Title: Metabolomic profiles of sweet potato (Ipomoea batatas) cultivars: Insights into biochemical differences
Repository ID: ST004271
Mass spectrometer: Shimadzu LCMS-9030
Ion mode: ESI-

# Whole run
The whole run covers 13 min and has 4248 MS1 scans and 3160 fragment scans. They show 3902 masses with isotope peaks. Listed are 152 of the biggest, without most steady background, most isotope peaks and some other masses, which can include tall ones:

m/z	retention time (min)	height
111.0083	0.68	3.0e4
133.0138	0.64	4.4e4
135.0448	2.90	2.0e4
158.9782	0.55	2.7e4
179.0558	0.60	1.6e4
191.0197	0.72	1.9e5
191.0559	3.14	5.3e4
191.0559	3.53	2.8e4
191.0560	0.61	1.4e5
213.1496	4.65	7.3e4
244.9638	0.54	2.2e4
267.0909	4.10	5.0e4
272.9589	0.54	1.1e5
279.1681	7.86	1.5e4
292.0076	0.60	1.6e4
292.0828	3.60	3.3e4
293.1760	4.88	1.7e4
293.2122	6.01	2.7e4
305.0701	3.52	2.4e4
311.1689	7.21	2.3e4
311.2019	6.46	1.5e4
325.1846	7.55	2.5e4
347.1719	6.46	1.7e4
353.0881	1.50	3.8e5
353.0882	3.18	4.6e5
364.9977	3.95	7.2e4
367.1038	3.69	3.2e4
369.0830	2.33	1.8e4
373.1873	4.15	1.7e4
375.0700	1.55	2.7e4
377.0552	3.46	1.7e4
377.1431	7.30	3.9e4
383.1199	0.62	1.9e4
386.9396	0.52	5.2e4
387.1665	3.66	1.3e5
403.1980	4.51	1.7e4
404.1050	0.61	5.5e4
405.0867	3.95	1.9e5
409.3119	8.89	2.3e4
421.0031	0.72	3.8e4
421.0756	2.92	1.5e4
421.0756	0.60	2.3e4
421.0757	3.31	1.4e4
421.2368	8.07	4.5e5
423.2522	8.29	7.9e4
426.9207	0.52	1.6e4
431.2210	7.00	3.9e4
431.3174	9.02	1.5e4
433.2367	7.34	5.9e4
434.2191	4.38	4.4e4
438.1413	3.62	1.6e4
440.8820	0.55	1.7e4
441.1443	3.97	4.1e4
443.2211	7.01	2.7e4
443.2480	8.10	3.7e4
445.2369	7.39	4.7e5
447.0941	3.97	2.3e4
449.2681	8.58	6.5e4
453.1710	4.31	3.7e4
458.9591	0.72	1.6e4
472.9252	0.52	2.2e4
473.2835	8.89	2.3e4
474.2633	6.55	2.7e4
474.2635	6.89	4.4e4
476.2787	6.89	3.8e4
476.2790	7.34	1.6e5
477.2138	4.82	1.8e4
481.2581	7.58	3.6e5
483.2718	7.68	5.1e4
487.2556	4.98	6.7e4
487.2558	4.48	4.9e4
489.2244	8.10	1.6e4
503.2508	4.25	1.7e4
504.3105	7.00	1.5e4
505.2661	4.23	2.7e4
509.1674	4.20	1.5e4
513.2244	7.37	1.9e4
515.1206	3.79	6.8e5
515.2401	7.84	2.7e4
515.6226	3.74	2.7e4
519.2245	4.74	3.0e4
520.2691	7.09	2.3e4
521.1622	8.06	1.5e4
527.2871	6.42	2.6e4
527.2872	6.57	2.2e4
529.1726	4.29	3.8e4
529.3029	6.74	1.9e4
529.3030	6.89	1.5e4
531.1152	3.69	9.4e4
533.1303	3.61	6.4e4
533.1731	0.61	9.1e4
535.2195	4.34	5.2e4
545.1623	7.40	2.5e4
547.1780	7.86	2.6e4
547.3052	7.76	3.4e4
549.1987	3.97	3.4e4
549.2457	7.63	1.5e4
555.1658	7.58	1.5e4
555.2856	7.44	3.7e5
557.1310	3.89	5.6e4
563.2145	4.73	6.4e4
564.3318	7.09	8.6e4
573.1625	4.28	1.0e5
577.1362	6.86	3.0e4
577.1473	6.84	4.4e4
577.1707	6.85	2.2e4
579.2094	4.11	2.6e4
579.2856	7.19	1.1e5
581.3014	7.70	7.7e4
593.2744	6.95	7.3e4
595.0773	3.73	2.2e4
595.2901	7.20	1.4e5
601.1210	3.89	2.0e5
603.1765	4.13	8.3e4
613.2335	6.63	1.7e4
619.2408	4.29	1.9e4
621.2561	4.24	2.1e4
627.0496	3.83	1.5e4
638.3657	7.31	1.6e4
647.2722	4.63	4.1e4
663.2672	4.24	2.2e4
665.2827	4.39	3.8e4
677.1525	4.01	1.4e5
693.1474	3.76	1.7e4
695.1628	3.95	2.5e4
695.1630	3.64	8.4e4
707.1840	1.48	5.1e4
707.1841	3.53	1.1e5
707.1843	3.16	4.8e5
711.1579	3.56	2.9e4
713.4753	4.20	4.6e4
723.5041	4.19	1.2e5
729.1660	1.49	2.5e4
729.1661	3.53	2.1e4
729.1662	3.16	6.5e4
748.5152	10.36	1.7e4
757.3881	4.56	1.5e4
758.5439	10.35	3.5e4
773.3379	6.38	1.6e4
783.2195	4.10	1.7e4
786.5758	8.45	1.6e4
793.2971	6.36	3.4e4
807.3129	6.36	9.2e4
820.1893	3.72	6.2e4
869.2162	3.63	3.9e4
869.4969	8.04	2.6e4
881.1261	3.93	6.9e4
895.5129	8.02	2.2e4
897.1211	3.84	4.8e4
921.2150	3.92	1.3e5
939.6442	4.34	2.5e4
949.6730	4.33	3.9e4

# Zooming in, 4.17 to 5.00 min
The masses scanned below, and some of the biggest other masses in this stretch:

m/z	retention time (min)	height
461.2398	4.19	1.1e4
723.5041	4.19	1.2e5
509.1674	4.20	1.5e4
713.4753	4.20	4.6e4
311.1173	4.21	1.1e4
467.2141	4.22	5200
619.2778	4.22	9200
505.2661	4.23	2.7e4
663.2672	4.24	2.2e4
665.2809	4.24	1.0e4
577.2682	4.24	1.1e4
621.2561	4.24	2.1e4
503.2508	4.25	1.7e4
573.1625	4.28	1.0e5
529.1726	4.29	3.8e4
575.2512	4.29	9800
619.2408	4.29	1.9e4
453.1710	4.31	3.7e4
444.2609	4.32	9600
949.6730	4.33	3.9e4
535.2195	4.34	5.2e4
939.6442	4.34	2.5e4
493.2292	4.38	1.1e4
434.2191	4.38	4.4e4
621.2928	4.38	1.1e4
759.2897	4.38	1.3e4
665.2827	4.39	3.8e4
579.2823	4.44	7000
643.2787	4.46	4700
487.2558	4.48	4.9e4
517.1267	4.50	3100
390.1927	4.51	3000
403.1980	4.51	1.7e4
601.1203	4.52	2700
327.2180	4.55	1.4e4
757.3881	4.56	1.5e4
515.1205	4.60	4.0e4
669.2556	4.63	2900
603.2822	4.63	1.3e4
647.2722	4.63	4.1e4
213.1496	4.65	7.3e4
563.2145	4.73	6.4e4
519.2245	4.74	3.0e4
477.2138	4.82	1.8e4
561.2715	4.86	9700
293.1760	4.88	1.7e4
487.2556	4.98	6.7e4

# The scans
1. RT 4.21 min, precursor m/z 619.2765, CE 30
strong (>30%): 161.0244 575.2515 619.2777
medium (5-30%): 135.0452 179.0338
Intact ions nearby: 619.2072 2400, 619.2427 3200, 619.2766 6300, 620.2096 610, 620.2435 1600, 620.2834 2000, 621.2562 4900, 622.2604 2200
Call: Likely formula C32H44O12 ([M-H]-, ion C32H43O12-). (p = 0.95).
Fragment ions:
619.2777 C32H43O12- (precursor)
575.2515 C30H39O11- (loss of C2H4O)
179.0338 C9H7O4-
161.0244 C9H5O3-
135.0452 C8H7O2-

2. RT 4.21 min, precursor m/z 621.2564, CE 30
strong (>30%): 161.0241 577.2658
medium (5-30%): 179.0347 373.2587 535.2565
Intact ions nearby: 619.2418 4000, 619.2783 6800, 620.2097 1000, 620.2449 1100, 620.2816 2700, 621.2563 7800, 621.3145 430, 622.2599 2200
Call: Composition C31H41O13-; not identified further. (p = 0.97).
Fragment ions:
577.2658 C30H41O11- (loss of CO2)
535.2565 C28H39O10- (loss of C3H2O3)
179.0347 C9H7O4-
161.0241 C9H5O3-

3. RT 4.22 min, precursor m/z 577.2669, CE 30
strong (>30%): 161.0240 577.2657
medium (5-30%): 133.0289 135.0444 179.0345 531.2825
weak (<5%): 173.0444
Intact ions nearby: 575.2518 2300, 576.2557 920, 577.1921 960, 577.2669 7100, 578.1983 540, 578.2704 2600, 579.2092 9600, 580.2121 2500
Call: Likely formula C30H42O11 ([M-H]-, ion C30H41O11-). This scan alone may not settle the call. (p = 0.90).
Fragment ions:
577.2657 C30H41O11- (precursor)
179.0345 C9H7O4-
173.0444 C7H9O5-
161.0240 C9H5O3-
135.0444 C8H7O2-
133.0289 C8H5O2-

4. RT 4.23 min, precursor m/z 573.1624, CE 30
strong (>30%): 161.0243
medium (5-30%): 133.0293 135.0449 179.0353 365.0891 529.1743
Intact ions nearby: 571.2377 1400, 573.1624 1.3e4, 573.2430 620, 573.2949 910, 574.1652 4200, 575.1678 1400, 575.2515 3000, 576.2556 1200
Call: Likely formula C28H30O13 ([M-H]-, ion C28H29O13-). (p = 0.99). Class: Organooxygen compounds.
Fragment ions:
179.0353 C9H7O4-
161.0243 C9H5O3-
135.0449 C8H7O2-
133.0293 C8H5O2-

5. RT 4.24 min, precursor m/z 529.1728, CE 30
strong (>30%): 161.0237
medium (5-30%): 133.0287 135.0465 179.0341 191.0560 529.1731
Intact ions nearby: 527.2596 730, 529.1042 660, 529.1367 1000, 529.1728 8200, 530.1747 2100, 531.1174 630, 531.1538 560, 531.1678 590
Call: Likely formula C27H30O11 ([M-H]-, ion C27H29O11-). (p = 0.99). Class: Organooxygen compounds.
Fragment ions:
529.1731 C27H29O11- (precursor)
191.0560 C7H11O6-
179.0341 C9H7O4-
161.0237 C9H5O3-
133.0287 C8H5O2-

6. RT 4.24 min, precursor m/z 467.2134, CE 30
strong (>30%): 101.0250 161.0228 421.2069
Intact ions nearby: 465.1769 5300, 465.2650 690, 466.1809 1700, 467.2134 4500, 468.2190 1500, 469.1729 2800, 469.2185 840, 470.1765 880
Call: Composition C20H35O12-; not identified further. (p = 0.91).
Fragment ions:
421.2069 C19H33O10- (loss of CH2O2)
101.0250 C4H5O3-

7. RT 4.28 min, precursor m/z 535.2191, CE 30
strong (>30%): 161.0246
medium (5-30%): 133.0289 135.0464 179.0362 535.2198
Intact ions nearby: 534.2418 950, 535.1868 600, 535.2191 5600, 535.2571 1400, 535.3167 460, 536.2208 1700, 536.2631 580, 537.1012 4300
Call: Likely formula C27H36O11 ([M-H]-, ion C27H35O11-). (p = 0.99).
Fragment ions:
535.2198 C27H35O11- (precursor)
161.0246 C9H5O3-
133.0289 C8H5O2-

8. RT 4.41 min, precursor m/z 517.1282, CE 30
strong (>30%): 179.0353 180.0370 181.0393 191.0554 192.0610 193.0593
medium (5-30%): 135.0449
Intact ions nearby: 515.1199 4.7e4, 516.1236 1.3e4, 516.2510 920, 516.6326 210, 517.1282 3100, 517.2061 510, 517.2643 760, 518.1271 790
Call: Tentatively Isochlorogenic acid A, O=C(C=Cc1ccc(O)c(O)c1)OC1CC(O)(C(=O)O)CC(OC(=O)C=Cc2ccc(O)c(O)c2)C1O or a related isomer (C25H24O12, [M-H]-). The selected precursor is its M+2 isotope peak. (p = 0.50)

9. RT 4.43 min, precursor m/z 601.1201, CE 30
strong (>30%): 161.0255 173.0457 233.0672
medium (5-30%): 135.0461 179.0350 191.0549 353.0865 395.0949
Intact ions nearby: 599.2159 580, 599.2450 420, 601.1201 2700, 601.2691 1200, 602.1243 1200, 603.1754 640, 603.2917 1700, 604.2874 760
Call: Likely formula C28H26O15 ([M-H]-, ion C28H25O15-). (p = 0.99). Class: Carboxylic acids and derivatives.
Fragment ions:
353.0865 C16H17O9-
233.0672 C9H13O7-
191.0549 C7H11O6-
179.0350 C9H7O4-
173.0457 C7H9O5-
Ranked candidates for C28H26O15 [M-H]-:
19% O=C(O)CC(=O)OC1C(OC(=O)C=Cc2ccc(O)c(O)c2)CC(O)(C(=O)O)CC1OC(=O)C=Cc1ccc(O)c(O)c1
10% O=C(O)CC(=O)OC1CC(O)(C(=O)O)CC(OC(=O)C=Cc2ccc(O)c(O)c2)C1OC(=O)C=Cc1ccc(O)c(O)c1
10% O=C(O)CC(=O)OC1CC(OC(=O)C=Cc2ccc(O)c(O)c2)(C(=O)O)CC(OC(=O)C=Cc2ccc(O)c(O)c2)C1O
7% O=C(O)CC(=O)OC1C(O)CC(OC(=O)C=Cc2ccc(O)c(O)c2)(C(=O)O)CC1OC(=O)C=Cc1ccc(O)c(O)c1
6% COC(=O)C(=O)OC1(C(=O)O)CC(OC(=O)C=Cc2ccc(O)c(O)c2)C(O)C(OC(=O)C=Cc2ccc(O)c(O)c2)C1
48% not listed

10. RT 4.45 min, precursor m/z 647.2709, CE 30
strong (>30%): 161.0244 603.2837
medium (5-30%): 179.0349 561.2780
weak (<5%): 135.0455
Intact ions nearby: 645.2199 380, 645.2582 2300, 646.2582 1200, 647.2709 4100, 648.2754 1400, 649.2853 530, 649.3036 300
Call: Best ion formula, uncertain: C33H43O13-. This scan alone may not settle the call.

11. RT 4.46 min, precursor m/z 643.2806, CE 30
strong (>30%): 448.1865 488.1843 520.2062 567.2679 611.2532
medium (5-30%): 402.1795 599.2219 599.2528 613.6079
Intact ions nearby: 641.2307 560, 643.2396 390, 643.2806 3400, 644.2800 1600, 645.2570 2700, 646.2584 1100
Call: Best ion formula, uncertain: C35H39N4O8-. (p = 0.78). Class: Tetrapyrroles and derivatives.
Fragment ions:
599.2528 C33H35N4O7- (loss of C2H4O)
520.2062 C28H30N3O7-
448.1865 C25H26N3O5-
402.1795 C21H26N2O6-•

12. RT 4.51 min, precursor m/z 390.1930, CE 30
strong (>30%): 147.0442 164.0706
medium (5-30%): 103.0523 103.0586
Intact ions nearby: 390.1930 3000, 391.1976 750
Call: Likely formula C21H29NO6 ([M-H]-, ion C21H28NO6-). (p = 0.83). Class: Carboxylic acids and derivatives.
Fragment ions:
164.0706 C9H10NO2-
147.0442 C9H7O2-

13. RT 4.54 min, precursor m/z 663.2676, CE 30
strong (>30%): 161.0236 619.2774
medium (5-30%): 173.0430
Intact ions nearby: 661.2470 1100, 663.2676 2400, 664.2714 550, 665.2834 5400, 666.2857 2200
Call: Likely formula C33H44O14 ([M-H]-, ion C33H43O14-). (p = 0.72).
Fragment ions:
619.2774 C32H43O12- (loss of CO2)
161.0236 C9H5O3-

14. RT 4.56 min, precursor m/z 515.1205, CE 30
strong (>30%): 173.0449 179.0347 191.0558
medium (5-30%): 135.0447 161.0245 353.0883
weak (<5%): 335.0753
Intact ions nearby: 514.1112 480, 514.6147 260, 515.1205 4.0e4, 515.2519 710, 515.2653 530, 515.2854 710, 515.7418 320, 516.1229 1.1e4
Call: Composition C25H23O12-; not identified further. (p = 1.00). Class: Organooxygen compounds.
Fragment ions:
353.0883 C16H17O9-
335.0753 C16H15O8-
191.0558 C7H11O6-
179.0347 C9H7O4-
173.0449 C7H9O5-
161.0245 C9H5O3-
135.0447 C8H7O2-

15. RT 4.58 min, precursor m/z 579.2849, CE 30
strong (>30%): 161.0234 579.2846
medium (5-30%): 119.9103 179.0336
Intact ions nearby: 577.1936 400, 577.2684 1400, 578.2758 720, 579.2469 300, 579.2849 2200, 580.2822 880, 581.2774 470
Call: Best ion formula, uncertain: C30H43O11-. (p = 0.81).
Fragment ions:
579.2846 C30H43O11- (precursor)
161.0234 C9H5O3-
Ranked candidates for C30H44O11 [M-H]-:
13% CC(C)C1(O)CCC2(C)C(OC3OC(COC(=O)C=Cc4ccc(O)c(O)c4)C(O)C(O)C3O)CCC(C)(O)C2C1
87% not listed

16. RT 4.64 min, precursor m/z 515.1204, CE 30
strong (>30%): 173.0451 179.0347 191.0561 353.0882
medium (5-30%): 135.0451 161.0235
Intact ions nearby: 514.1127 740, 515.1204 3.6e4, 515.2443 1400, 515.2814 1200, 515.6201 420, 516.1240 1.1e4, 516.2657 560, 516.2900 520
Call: Composition C25H23O12-; not identified further. (p = 1.00). Class: Organooxygen compounds.
Fragment ions:
353.0882 C16H17O9-
191.0561 C7H11O6-
179.0347 C9H7O4-
173.0451 C7H9O5-
161.0235 C9H5O3-
135.0451 C8H7O2-

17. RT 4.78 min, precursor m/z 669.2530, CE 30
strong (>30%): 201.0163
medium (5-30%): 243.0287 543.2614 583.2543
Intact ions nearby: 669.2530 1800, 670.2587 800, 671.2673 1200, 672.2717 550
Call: Likely formula C33H44O13 ([M+Na-2H]-, ion C33H42NaO13-). This ion alone may not settle the call. (p = 0.90).
Fragment ions:
543.2614 C30H39O9-
243.0287 C13H7O5-
201.0163 C9H6NaO4-

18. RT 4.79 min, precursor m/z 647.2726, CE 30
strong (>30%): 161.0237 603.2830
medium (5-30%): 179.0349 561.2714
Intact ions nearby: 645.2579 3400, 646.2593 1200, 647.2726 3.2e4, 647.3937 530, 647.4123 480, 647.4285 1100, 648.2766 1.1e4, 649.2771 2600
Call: Appears at about the same time as scan 17, and the two masses fit one molecule, C33H44O13, as [M+Na-2H]- there and [M-H]- here. That would make the ion C33H43O13-.
Fragment ions:
603.2830 C32H43O11- (loss of CO2)
561.2714 C30H41O10- (loss of C3H2O3)
179.0349 C9H7O4-
161.0237 C9H5O3-

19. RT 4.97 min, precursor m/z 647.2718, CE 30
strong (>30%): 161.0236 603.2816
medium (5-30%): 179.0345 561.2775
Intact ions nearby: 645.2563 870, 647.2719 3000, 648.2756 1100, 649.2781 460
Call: Appears at about the same time as scan 17, and the two masses fit one molecule, C33H44O13, as [M+Na-2H]- there and [M-H]- here. The ion is then C33H43O13-.
Fragment ions:
603.2816 C32H43O11- (loss of CO2)
179.0345 C9H7O4-
161.0236 C9H5O3-

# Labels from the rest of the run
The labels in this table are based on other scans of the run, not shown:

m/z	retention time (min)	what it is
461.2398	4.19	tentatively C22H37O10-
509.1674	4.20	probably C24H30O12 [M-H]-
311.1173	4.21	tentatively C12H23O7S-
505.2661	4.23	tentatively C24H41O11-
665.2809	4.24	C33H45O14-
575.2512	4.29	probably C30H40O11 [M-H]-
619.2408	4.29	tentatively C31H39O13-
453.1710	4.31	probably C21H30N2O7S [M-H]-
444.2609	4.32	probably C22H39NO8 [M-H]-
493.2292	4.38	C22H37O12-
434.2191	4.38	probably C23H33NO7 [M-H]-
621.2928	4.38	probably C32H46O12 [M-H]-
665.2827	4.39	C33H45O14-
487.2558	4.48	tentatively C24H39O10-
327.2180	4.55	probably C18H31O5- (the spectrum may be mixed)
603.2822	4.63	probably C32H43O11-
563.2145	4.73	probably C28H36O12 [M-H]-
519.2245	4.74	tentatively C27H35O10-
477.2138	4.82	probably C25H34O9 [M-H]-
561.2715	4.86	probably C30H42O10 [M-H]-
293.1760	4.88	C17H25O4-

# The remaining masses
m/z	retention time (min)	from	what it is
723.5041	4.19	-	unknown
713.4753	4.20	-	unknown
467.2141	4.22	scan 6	C20H35O12-
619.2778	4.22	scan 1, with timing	C32H43O12-, probably an in-source fragment of the molecule that gives 663.2672 (C33H44O14)
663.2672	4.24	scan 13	probably C33H44O14 [M-H]-
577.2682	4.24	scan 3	probably C30H42O11 [M-H]-
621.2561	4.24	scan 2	C31H41O13-
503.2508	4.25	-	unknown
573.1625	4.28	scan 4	probably C28H30O13 [M-H]-
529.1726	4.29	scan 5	probably C27H30O11 [M-H]-
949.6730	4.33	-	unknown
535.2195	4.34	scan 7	probably C27H36O11 [M-H]-
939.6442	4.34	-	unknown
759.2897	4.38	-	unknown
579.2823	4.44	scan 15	tentatively C30H43O11-
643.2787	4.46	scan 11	tentatively C35H39N4O8-
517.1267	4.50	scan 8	perhaps an isotope peak of C25H23O12-
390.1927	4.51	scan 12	probably C21H29NO6 [M-H]-
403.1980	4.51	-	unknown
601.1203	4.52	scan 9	probably C28H26O15 [M-H]-
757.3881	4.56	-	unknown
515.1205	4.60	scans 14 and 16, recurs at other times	C25H23O12- (perhaps background, or a peak's tail)
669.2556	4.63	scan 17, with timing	probably [M+Na-2H]- of the molecule that gives 647.2722 (C33H44O13)
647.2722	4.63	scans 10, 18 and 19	probably C33H44O13 [M-H]-
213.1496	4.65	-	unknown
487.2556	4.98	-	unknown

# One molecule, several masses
- At 4.24 min, 2 masses probably come from one molecule, C33H44O14: 663.2672 [M-H]- and 619.2778 fragment.
- At 4.63 min, 2 masses probably come from one molecule, C33H44O13: 647.2722 [M-H]- and 669.2556 [M+Na-2H]-.